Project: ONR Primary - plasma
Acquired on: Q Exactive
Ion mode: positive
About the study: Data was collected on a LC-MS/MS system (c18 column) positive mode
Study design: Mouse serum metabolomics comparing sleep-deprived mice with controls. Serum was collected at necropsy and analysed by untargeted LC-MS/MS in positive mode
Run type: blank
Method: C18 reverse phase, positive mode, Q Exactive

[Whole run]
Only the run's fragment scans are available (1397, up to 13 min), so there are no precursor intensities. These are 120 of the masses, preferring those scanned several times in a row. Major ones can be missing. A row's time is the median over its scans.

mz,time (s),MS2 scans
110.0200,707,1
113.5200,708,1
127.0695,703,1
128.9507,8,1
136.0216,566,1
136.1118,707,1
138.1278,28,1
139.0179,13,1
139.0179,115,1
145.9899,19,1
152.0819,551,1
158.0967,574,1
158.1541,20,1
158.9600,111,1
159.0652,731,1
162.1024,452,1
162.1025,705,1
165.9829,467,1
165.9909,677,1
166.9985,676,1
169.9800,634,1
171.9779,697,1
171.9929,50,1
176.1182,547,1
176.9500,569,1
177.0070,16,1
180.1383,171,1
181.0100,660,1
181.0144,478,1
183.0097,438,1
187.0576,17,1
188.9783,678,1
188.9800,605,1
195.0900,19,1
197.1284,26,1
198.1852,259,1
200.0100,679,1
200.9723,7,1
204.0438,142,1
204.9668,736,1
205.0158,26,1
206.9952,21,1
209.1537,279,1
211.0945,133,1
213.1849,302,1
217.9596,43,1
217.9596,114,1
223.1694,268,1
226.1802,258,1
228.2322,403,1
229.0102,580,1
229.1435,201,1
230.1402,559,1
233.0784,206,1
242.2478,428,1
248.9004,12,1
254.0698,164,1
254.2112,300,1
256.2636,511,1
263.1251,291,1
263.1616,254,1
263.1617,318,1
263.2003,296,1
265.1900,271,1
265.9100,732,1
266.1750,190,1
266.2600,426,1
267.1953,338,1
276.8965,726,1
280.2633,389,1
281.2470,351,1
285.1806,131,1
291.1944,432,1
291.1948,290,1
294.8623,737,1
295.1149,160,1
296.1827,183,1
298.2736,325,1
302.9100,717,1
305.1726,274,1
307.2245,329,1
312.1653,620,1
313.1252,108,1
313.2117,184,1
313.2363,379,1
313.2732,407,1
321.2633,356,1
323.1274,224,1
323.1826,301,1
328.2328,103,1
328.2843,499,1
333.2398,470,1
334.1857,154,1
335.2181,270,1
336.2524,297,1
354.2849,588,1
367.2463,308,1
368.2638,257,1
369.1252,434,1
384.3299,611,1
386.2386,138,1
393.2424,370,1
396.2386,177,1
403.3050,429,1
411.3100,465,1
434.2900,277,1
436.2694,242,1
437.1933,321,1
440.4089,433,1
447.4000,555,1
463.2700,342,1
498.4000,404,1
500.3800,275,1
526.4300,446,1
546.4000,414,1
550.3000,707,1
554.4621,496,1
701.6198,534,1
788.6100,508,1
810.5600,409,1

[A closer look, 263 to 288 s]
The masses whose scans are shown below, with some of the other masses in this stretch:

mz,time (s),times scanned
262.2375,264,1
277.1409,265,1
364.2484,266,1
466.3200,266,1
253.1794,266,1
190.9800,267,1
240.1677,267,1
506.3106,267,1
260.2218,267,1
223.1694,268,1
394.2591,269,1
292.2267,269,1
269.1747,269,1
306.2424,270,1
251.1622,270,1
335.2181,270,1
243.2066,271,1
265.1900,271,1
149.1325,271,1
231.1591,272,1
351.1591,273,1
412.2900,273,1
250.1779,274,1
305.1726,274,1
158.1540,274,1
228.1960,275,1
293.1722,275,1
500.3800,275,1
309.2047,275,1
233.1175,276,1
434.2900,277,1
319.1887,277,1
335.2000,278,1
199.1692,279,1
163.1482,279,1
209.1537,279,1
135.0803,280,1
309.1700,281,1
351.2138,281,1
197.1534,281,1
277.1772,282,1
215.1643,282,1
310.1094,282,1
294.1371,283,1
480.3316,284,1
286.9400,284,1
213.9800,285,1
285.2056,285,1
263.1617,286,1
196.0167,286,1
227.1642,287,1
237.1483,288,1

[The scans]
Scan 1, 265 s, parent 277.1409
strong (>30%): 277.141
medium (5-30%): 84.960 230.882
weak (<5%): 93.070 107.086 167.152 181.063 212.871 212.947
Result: Ion formula probably C14H22NaO4+. This ion alone may not settle the call.

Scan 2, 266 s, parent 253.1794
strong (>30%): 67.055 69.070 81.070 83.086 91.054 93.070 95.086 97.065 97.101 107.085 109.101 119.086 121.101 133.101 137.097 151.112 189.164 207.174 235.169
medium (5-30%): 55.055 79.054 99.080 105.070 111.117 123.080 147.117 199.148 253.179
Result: The ion is C15H25O3+. (p = 1.00).
Fragment ions:
  55.055 = C4H7+
  67.055 = C5H7+
  69.070 = C5H9+
  79.054 = C6H7+
  81.070 = C6H9+
  83.086 = C6H11+
  91.054 = C7H7+
  93.070 = C7H9+
  95.086 = C7H11+
  97.065 = C6H9O+
  97.101 = C7H13+
  99.080 = C6H11O+
  105.070 = C8H9+
  107.085 = C8H11+
  109.101 = C8H13+
  111.117 = C8H15+
  119.086 = C9H11+
  121.101 = C9H13+
  123.080 = C8H11O+
  133.101 = C10H13+
  137.097 = C9H13O+
  147.117 = C11H15+
  151.112 = C10H15O+
  189.164 = C14H21+
  199.148 = C15H19+
  207.174 = C14H23O+
  235.169 = C15H23O2+
  253.179 = precursor

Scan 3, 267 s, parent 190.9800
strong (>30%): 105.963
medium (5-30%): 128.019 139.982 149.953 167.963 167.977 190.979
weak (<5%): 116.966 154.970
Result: Likely inorganic or metal-containing ion. (p = 0.80)

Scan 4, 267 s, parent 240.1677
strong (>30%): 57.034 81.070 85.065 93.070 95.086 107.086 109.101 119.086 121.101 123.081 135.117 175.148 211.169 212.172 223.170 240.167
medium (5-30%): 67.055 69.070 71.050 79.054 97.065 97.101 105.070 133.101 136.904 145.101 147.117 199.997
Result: Fragments with one fitting formula: 97.101 C7H13+, 85.065 C5H9O+, 71.050 C4H7O+, 69.070 C5H9+, 57.034 C3H5O+.

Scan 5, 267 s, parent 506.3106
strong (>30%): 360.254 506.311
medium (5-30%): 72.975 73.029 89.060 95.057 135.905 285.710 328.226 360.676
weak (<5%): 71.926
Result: The ion is C28H44NO7+. (p = 0.98).
Fragment ions:
  73.029 = C3H5O2+
  328.226 = C21H30NO2+
  360.254 = C22H34NO3+
  506.311 = precursor

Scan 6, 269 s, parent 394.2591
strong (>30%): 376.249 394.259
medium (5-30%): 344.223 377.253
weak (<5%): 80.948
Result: Likely formula C22H35NO5 ([M+H]+, ion C22H36NO5+). (p = 0.98). Class: Prenol lipids.
Fragment ions:
  344.223 = C21H30NO3+
  376.249 = C22H34NO4+
  394.259 = precursor

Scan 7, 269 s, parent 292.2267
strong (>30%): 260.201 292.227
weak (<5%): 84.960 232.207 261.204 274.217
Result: Likely formula C18H29NO2 ([M+H]+, ion C18H30NO2+). (p = 0.96).
Fragment ions:
  232.207 = C16H26N+
  260.201 = C17H26NO+
  274.217 = C18H28NO+
  292.227 = precursor

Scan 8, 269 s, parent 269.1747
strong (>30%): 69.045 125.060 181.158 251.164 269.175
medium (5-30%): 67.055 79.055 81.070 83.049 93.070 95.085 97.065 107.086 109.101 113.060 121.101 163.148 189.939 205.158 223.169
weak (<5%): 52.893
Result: The ion is C15H25O4+. (p = 0.99).
Fragment ions:
  67.055 = C5H7+
  79.055 = C6H7+
  81.070 = C6H9+
  83.049 = C5H7O+
  93.070 = C7H9+
  95.085 = C7H11+
  97.065 = C6H9O+
  107.086 = C8H11+
  109.101 = C8H13+
  113.060 = C6H9O2+
  121.101 = C9H13+
  125.060 = C7H9O2+
  163.148 = C12H19+
  181.158 = C12H21O+
  205.158 = C14H21O+
  223.169 = C14H23O2+
  251.164 = C15H23O3+
  269.175 = precursor

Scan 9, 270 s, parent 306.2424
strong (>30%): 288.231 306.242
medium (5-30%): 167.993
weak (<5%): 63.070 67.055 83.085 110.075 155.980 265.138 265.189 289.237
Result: The ion is C19H32NO2+. (p = 0.99).
Fragment ions:
  83.085 = C6H11+
  288.231 = C19H30NO+
  306.242 = precursor

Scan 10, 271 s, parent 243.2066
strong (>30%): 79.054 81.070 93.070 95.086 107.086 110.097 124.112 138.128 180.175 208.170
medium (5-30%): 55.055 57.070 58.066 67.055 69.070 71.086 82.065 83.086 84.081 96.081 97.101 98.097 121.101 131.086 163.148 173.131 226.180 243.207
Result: Likely formula C13H23NO2 ([M+NH4]+, ion C13H27N2O2+). (p = 0.73).
Structure candidates for C13H23NO2 [M+NH4]+, most likely first:
  12-cyanododecanoic acid, N#CCCCCCCCCCCCC(=O)O (0.32)
  other (0.68)
Fragment ions:
  55.055 = C4H7+
  57.070 = C4H9+
  58.066 = C3H8N+
  67.055 = C5H7+
  69.070 = C5H9+
  71.086 = C5H11+
  79.054 = C6H7+
  81.070 = C6H9+
  82.065 = C5H8N+
  83.086 = C6H11+
  84.081 = C5H10N+
  93.070 = C7H9+
  95.086 = C7H11+
  96.081 = C6H10N+
  97.101 = C7H13+
  98.097 = C6H12N+
  107.086 = C8H11+
  110.097 = C7H12N+
  121.101 = C9H13+
  124.112 = C8H14N+
  131.086 = C10H11+
  138.128 = C9H16N+
  163.148 = C12H19+
  180.175 = C12H22N+
  208.170 = C13H22NO+
  226.180 = C13H24NO2+
  243.207 = precursor

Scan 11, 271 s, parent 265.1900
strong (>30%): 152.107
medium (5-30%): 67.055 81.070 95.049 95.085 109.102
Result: Candidate ion formulas, none certain: C15H25N2O2+, score 0.56. If right, neutral C15H24N2O2, [M+H]+. Assuming C15H25N2O2+: assigned product ions: 152.107 C9H14NO+, 109.102 C8H13+, 95.085 C7H11+, 95.049 C6H7O+, 81.070 C6H9+, 67.055 C5H7+.

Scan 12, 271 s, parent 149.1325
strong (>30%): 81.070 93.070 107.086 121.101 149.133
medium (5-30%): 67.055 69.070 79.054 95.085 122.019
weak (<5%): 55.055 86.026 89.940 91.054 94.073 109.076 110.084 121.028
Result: The ion is C11H17+. May be an in-source fragment. (p = 1.00).
Fragment ions:
  55.055 = C4H7+
  67.055 = C5H7+
  69.070 = C5H9+
  79.054 = C6H7+
  81.070 = C6H9+
  91.054 = C7H7+
  93.070 = C7H9+
  95.085 = C7H11+
  107.086 = C8H11+
  121.101 = C9H13+
  149.133 = precursor

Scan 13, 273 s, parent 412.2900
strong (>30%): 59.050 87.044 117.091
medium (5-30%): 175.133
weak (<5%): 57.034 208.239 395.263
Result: Ion formula probably C19H42NO8+. (p = 0.66).
Structure candidates for C19H38O8 [M+NH4]+, most likely first:
  CC(COC(C)COC(C)COC(C)COC(C)COC(C)CO)OC=O (in silico) (0.10)
  CC(O)COC(C)COC(C)COC(C)COC(C)COC(C)COC=O (in silico) (0.06)
  other (0.84)
Fragment ions:
  59.050 = C3H7O+
  87.044 = C4H7O2+
  117.091 = C6H13O2+
  175.133 = C9H19O3+

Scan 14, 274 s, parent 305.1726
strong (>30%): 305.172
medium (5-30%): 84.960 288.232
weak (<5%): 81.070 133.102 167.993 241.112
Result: Ion formula probably C16H26NaO4+. This ion alone may not settle the call.

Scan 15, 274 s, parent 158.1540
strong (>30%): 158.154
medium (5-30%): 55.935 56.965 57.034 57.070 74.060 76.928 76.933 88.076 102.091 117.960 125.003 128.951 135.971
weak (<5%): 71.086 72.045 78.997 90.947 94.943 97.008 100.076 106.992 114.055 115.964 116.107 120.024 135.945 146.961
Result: Likely formula C9H19NO ([M+H]+, ion C9H20NO+).

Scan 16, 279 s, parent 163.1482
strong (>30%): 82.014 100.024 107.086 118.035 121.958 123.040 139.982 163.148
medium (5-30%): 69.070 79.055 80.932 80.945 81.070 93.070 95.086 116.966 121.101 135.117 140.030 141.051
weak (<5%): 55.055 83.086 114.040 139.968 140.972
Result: The ion is C12H19+. This scan alone may not settle the call. Much of the strong signal is not assigned to this ion.

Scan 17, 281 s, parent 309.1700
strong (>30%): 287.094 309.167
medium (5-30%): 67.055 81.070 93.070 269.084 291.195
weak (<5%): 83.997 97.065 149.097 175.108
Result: Fragments with one fitting formula: 149.097 C10H13O+, 97.065 C6H9O+, 93.070 C7H9+, 81.070 C6H9+, 67.055 C5H7+.

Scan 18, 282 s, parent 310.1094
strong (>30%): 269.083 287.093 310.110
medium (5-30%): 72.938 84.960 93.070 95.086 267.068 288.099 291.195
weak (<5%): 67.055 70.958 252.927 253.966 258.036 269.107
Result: Fragments with one fitting formula: 95.086 C7H11+, 93.070 C7H9+.

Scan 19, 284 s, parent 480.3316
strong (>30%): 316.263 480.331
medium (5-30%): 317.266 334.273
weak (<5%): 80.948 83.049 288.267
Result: Ion formula probably C27H46NO6+. This scan alone may not settle the call. (p = 0.90).
Fragment ions:
  288.267 = C20H34N+
  316.263 = C21H34NO+
  334.273 = C21H36NO2+
  480.331 = precursor

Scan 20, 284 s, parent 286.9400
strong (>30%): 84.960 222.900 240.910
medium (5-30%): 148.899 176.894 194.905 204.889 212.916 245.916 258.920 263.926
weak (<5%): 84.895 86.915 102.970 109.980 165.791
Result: Likely inorganic or metal-containing ion. (p = 0.80)

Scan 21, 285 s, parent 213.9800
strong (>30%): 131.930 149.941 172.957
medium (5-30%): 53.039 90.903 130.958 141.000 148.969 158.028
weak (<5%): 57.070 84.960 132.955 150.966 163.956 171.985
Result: Likely inorganic or metal-containing ion. (p = 0.80)

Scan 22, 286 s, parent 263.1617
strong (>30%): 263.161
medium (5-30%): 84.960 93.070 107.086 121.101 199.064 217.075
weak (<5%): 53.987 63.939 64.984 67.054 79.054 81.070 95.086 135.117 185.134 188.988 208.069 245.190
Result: Ion formula probably C14H24NaO3+. This scan alone may not settle the call. (p = 0.81).
Fragment ions:
  67.054 = C5H7+
  79.054 = C6H7+
  81.070 = C6H9+
  93.070 = C7H9+
  95.086 = C7H11+
  107.086 = C8H11+
  121.101 = C9H13+
  135.117 = C10H15+
  263.161 = precursor

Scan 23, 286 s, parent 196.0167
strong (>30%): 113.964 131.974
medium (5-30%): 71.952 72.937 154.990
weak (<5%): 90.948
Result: Likely inorganic or metal-containing ion. (p = 0.80)

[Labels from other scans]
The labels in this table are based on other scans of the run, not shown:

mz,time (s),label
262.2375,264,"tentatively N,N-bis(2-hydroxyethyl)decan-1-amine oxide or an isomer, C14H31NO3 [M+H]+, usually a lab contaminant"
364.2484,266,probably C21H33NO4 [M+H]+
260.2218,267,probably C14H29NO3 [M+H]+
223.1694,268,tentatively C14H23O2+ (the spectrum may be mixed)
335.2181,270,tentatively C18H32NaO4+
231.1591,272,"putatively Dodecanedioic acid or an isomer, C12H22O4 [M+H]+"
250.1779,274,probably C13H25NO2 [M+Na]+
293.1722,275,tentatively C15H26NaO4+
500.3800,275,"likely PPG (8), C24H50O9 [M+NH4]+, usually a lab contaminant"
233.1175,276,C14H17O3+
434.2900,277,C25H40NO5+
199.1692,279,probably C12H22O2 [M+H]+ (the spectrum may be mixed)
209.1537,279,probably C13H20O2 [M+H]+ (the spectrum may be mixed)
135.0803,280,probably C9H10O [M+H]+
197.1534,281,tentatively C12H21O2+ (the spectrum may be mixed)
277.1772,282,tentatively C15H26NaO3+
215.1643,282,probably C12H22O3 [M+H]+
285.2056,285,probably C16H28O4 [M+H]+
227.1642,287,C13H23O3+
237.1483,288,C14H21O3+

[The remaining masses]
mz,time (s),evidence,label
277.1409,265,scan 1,tentatively C14H22NaO4+
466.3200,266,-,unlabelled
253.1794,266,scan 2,C15H25O3+
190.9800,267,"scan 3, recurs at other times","probably an inorganic or metal-containing ion (perhaps background, or a peak's tail)"
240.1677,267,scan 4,unlabelled
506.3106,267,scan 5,C28H44NO7+
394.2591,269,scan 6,probably C22H35NO5 [M+H]+
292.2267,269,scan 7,probably C18H29NO2 [M+H]+
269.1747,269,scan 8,C15H25O4+
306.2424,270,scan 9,C19H32NO2+
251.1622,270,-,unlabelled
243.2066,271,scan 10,probably C13H23NO2 [M+NH4]+
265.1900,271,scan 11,unlabelled
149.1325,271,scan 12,C11H17+
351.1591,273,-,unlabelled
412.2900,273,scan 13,tentatively C19H42NO8+
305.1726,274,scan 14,tentatively C16H26NaO4+
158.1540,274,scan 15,probably C9H19NO [M+H]+
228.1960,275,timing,probably [M+H]+ of the molecule that gives 250.1779 (C13H25NO2)
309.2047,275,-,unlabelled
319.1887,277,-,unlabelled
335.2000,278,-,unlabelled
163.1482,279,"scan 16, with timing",probably [M+H-2H2O]+ of the molecule that gives 199.1692 (C12H22O2)
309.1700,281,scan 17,unlabelled
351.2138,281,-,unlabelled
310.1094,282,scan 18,unlabelled
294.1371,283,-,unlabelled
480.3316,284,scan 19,tentatively C27H46NO6+
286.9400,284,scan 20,probably an inorganic or metal-containing ion
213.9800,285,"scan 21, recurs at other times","probably an inorganic or metal-containing ion (perhaps background, or a peak's tail)"
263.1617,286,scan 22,tentatively C14H24NaO3+
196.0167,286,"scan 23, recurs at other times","probably an inorganic or metal-containing ion (perhaps background, or a peak's tail)"

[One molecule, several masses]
- At 274 s, 2 masses probably come from one molecule, C13H25NO2: 250.1779 [M+Na]+ and 228.1960 [M+H]+.
- At 279 s, 2 masses probably come from one molecule, C12H22O2: 199.1692 [M+H]+ and 163.1482 [M+H-2H2O]+.